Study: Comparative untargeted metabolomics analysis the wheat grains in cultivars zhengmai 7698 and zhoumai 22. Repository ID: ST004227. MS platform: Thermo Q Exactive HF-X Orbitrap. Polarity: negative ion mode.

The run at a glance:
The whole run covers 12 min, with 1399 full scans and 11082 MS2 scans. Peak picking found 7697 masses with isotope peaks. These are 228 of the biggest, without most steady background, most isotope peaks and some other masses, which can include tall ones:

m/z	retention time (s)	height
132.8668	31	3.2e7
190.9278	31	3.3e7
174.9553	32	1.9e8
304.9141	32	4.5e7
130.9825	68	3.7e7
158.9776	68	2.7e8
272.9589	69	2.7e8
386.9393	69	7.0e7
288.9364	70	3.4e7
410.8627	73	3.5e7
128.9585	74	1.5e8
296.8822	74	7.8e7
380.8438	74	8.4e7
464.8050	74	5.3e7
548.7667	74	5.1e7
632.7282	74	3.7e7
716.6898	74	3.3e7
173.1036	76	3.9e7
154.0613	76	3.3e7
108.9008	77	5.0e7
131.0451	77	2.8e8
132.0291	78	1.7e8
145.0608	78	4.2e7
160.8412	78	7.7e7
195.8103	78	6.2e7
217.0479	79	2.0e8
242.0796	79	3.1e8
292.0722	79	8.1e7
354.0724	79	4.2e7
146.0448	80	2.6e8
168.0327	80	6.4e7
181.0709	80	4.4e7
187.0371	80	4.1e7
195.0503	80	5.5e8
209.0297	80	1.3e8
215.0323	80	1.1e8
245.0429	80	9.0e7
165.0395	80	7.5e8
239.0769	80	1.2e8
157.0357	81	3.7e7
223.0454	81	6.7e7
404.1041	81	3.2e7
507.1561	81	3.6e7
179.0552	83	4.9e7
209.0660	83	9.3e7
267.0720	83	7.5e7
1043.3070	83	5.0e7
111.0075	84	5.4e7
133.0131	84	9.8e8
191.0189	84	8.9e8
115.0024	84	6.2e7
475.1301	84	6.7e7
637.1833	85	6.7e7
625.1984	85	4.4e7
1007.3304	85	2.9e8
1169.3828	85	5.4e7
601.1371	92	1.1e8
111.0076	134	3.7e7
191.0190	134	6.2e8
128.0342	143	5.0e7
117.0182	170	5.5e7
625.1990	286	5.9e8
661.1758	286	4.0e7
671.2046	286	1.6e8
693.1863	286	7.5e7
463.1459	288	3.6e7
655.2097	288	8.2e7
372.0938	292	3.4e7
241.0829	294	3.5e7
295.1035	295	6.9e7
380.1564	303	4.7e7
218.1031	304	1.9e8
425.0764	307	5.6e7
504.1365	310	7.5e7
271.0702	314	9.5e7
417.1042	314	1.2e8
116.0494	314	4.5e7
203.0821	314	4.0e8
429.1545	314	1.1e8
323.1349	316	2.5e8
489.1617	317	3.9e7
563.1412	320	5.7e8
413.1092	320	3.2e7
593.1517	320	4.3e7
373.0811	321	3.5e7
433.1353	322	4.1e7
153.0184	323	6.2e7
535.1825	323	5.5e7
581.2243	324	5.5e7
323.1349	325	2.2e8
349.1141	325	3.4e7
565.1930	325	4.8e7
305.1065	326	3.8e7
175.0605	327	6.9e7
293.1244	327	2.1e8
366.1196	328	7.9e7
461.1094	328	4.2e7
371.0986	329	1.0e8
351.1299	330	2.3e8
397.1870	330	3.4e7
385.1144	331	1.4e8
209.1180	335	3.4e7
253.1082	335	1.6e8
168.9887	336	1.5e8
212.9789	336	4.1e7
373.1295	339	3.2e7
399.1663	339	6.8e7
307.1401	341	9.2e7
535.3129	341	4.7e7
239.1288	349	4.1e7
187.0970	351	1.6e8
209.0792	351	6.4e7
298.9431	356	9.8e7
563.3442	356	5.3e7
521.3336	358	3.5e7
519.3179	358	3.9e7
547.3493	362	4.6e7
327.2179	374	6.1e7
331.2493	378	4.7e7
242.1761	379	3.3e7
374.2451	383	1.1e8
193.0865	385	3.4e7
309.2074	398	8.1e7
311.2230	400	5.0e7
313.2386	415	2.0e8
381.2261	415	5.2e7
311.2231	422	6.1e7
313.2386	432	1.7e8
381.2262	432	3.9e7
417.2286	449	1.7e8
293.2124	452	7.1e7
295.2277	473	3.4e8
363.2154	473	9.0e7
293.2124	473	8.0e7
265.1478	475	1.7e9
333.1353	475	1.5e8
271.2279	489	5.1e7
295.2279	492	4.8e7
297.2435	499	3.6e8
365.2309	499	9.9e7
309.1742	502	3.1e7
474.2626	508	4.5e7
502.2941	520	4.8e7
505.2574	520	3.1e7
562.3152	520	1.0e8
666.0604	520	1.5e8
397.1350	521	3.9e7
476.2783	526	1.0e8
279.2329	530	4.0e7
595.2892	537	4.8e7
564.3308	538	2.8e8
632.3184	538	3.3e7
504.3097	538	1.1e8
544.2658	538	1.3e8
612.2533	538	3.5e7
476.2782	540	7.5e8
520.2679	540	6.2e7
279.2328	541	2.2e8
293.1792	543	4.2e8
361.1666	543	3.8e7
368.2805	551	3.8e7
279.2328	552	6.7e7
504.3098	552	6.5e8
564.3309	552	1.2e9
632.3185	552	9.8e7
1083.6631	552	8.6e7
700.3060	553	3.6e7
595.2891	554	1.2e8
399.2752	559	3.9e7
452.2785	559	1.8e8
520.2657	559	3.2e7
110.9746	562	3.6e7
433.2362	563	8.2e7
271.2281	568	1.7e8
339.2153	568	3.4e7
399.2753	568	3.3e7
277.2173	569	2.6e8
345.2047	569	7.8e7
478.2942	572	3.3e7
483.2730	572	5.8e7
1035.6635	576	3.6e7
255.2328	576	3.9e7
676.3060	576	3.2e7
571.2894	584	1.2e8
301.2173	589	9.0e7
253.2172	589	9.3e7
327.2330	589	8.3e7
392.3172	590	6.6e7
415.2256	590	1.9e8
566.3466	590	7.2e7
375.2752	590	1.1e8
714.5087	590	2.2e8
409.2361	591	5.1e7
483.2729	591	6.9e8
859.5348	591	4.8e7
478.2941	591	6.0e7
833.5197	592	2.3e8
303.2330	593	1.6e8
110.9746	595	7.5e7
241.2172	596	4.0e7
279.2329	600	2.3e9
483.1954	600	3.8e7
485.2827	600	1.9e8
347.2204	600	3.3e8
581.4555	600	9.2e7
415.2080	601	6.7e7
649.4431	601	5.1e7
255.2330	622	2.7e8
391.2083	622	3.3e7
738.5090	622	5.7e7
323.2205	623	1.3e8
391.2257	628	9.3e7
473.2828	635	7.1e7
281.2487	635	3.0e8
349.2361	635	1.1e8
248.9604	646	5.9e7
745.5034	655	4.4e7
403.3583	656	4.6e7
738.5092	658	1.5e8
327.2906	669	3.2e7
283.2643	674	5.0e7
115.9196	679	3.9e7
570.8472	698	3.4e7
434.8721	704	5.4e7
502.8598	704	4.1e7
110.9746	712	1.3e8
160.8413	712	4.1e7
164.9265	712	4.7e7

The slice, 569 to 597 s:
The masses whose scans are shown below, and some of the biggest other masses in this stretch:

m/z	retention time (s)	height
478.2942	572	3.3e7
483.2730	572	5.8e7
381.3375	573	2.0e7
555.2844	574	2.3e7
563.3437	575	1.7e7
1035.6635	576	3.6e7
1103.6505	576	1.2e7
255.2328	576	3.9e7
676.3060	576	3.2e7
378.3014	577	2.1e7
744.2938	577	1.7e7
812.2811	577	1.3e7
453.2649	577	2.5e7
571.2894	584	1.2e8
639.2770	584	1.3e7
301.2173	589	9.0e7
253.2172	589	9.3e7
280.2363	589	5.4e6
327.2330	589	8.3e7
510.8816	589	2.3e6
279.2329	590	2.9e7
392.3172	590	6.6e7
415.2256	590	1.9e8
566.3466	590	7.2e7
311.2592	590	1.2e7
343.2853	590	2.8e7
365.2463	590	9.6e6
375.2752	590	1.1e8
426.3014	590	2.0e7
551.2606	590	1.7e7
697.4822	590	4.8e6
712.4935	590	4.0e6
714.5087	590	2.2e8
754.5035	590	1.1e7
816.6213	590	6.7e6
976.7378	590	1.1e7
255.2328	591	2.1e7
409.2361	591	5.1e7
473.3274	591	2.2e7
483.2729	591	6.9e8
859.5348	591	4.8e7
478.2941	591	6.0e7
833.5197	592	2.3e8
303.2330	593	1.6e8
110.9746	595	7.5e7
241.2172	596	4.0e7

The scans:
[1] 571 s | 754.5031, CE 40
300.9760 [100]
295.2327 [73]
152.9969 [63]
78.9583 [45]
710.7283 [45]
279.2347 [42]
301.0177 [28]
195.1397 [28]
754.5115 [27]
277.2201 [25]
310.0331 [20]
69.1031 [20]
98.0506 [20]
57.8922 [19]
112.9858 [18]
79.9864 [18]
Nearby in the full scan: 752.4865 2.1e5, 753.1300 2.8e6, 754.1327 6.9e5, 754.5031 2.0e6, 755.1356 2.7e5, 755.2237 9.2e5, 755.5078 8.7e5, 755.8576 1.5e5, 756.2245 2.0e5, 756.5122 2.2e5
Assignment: Tentative composition C41H73NO9P-. A better scan would help confirm this.

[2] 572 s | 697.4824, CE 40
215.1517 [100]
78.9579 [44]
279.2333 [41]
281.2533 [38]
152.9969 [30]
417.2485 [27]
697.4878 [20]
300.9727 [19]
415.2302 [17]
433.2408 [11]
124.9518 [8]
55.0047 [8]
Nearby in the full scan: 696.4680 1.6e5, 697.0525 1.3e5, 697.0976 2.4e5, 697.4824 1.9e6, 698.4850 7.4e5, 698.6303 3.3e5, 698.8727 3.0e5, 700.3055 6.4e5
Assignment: Ion formula C39H70O8P-; adduct and structure open.

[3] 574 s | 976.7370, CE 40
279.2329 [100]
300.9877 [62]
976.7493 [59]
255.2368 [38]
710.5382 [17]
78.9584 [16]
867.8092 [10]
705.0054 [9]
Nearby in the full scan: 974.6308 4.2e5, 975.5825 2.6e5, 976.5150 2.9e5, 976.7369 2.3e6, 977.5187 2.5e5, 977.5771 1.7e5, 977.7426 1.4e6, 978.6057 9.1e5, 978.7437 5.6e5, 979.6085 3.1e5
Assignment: Tentative composition C57H103NO9P-. A better scan would help confirm this.

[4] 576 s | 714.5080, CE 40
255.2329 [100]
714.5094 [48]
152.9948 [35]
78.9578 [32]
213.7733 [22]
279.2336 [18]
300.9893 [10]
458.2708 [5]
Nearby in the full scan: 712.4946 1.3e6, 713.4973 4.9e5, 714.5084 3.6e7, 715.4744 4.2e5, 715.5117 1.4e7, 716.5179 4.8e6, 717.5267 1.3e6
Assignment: Ion formula C39H73NO8P-; adduct and structure open. A better scan would help confirm this.

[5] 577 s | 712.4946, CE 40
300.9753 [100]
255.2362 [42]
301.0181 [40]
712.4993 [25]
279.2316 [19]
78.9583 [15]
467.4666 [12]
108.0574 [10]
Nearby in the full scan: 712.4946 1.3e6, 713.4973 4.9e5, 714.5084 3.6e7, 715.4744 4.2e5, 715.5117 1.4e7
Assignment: Tentative composition C39H71NO8P-. A better scan would help confirm this.

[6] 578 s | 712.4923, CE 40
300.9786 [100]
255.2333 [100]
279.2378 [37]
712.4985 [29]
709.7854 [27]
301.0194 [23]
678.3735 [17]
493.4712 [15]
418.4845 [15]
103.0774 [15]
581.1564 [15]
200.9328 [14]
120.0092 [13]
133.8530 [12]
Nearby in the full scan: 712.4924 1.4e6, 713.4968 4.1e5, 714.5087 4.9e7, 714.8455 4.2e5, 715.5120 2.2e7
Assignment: Tentative composition C39H71NO8P-.

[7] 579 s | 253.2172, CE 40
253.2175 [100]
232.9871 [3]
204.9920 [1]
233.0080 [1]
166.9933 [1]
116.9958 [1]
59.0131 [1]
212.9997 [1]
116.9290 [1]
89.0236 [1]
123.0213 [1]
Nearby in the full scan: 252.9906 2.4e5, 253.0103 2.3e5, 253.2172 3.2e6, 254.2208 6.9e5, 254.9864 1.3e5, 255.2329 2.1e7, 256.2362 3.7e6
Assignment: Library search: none. Formula: undetermined.

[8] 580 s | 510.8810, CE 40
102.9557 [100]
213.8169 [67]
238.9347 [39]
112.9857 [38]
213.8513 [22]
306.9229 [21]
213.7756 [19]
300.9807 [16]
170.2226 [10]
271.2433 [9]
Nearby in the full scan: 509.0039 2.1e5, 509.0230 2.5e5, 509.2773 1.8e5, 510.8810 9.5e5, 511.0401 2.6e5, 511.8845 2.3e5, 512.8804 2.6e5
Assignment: Reads as inorganic or metal-containing ion. Estimated probability 0.65.

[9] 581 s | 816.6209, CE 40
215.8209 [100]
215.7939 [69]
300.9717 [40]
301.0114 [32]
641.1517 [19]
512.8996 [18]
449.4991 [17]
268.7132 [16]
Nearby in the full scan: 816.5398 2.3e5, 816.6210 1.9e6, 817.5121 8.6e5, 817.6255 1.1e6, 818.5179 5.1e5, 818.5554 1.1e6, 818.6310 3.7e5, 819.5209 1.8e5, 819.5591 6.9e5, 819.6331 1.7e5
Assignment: Tentative composition C45H86NO11-. Some main peaks are unassigned, so the spectrum may be mixed.

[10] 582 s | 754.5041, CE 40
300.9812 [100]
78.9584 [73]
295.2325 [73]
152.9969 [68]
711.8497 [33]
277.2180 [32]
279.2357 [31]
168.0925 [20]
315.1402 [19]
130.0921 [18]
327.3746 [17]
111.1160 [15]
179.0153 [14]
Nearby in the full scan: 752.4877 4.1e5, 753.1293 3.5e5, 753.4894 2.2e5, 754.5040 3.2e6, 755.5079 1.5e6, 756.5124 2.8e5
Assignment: Tentative composition C41H73NO9P-. A better scan would help confirm this.

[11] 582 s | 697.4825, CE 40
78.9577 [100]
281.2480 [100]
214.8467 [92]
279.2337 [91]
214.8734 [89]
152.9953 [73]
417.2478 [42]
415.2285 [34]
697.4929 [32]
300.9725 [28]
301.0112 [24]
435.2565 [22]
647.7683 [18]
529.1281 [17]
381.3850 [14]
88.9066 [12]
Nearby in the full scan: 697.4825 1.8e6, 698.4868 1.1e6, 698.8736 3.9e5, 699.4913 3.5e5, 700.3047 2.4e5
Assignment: Ion C39H70O8P-, likely [M-H]- of C39H71O8P; structure open.

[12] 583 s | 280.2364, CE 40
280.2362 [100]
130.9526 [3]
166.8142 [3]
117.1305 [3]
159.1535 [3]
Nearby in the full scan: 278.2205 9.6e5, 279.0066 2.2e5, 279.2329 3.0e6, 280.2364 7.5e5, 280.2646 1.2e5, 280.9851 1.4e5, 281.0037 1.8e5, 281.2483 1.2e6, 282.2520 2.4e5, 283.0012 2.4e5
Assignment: Tentative composition C18H31O2-. The selected precursor is its M+1 isotope peak.

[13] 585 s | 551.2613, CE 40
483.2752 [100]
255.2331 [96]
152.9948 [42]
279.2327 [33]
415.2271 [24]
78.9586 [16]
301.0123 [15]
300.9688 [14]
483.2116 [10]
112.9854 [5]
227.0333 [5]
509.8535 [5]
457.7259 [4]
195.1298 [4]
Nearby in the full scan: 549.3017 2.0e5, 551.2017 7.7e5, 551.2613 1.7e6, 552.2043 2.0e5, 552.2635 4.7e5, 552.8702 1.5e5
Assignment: Tentative composition C23H45NaO11P-. This ion alone may not settle the call.

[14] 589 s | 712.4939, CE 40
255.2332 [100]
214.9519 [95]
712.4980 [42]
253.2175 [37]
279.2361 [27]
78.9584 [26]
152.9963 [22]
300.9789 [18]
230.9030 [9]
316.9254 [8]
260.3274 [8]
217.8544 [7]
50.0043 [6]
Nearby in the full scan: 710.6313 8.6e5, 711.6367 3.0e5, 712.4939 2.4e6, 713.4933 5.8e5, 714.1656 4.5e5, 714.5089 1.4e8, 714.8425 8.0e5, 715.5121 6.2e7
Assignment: Tentative composition C39H71NO8P-. A better scan would help confirm this.

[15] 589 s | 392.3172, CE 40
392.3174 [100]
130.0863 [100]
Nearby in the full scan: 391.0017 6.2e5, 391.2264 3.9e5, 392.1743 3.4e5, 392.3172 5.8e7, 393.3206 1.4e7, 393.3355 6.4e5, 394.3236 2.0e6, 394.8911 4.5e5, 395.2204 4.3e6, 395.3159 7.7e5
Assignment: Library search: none. Formula candidates: C24H42NO3- 0.83. The first would be C24H43NO3 as [M-H]-.

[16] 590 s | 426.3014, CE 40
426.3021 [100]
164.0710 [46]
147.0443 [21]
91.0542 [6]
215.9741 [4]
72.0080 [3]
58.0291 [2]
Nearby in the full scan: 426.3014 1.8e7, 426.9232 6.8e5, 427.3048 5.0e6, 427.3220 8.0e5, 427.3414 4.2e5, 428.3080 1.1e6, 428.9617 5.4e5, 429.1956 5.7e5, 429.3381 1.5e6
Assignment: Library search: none. Formula candidates: C27H40NO3- 0.93. The first would be C27H41NO3 as [M-H]-. Under C27H40NO3-: assigned ions: 164.0710 C9H10NO2-, 147.0443 C9H7O2-, 91.0542 C7H7-, 72.0080 C2H2NO2-, 58.0291 C2H4NO-.

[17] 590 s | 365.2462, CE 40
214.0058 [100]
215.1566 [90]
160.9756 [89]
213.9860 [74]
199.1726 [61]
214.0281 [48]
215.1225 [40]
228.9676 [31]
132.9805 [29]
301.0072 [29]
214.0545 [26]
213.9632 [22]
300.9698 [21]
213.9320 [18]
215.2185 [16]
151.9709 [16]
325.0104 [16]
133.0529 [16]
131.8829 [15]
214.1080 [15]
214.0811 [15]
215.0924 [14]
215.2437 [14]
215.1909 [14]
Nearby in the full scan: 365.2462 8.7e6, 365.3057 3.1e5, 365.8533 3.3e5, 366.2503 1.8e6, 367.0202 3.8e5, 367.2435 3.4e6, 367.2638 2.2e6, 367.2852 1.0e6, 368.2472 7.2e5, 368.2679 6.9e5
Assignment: Tentative composition C19H38ClO4-. This ion alone may not settle the call. Some main peaks are unassigned, so the spectrum may be mixed.

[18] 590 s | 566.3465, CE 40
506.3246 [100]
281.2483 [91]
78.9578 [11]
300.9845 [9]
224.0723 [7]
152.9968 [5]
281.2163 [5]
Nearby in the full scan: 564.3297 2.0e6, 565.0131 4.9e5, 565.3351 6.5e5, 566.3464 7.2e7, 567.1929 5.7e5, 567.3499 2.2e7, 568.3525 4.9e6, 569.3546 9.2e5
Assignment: Level 3: LPC 18:1 | C26H52NO7P | [M+HCOO]-. The chain is known only by its carbons and double bonds.
Annotated peaks:
78.9578 = O3P-

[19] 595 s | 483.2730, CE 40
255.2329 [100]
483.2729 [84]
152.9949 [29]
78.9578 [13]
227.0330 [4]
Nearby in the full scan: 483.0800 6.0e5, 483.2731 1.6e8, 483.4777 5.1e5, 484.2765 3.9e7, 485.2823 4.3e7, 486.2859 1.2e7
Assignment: LPG 16:0, C22H45O9P, [M-H]- (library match).
Annotated peaks:
78.9578 = O3P-
152.9949 = C3H6O5P-
483.2729 = C22H44O9P- precursor

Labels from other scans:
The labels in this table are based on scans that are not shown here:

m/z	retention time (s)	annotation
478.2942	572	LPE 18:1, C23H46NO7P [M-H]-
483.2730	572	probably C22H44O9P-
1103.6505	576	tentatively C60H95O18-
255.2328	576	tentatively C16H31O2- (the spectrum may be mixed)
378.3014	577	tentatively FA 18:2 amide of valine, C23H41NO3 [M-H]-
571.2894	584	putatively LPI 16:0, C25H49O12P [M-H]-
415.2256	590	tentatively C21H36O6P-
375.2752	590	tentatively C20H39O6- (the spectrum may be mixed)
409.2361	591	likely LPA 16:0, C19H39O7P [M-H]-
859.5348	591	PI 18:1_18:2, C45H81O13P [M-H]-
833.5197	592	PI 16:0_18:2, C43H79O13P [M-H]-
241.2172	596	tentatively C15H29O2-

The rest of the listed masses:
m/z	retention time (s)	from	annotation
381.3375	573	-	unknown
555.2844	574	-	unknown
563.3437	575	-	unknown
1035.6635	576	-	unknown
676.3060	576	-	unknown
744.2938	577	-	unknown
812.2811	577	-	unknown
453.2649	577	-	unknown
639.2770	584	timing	probably [M-H+HCOONa]- of the molecule that gives 571.2894 (putatively LPI 16:0)
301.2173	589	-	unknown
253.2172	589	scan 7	unknown
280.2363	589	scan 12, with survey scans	probably an isotope peak of 279.2329
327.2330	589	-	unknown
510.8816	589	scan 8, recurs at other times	probably an inorganic or metal-containing ion (perhaps background, or a peak's tail)
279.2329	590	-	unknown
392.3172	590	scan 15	unknown
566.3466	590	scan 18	LPC 18:1, C26H52NO7P [M+HCOO]-
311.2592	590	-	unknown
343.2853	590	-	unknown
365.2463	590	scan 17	tentatively C19H38ClO4- (the spectrum may be mixed)
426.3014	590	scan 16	unknown
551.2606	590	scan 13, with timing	probably [M-H+HCOONa]- of the molecule that gives 483.2729 (putatively LPG 16:0)
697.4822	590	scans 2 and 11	probably C39H71O8P [M-H]-
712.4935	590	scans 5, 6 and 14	tentatively C39H71NO8P-
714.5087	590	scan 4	probably C39H73NO8P-
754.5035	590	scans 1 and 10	tentatively C41H73NO9P-
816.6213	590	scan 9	tentatively C45H86NO11- (the spectrum may be mixed)
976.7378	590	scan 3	tentatively C57H103NO9P-
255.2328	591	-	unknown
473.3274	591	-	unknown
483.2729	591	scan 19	putatively LPG 16:0, C22H45O9P [M-H]-
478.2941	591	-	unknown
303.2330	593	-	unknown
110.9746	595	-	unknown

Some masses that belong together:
- At 584 s, 2 masses probably come from one molecule, putatively LPI 16:0 (C25H49O12P): 571.2894 [M-H]- and 639.2770 [M-H+HCOONa]-.
- At 591 s, 2 masses probably come from one molecule, putatively LPG 16:0 (C22H45O9P): 483.2729 [M-H]- and 551.2606 [M-H+HCOONa]-.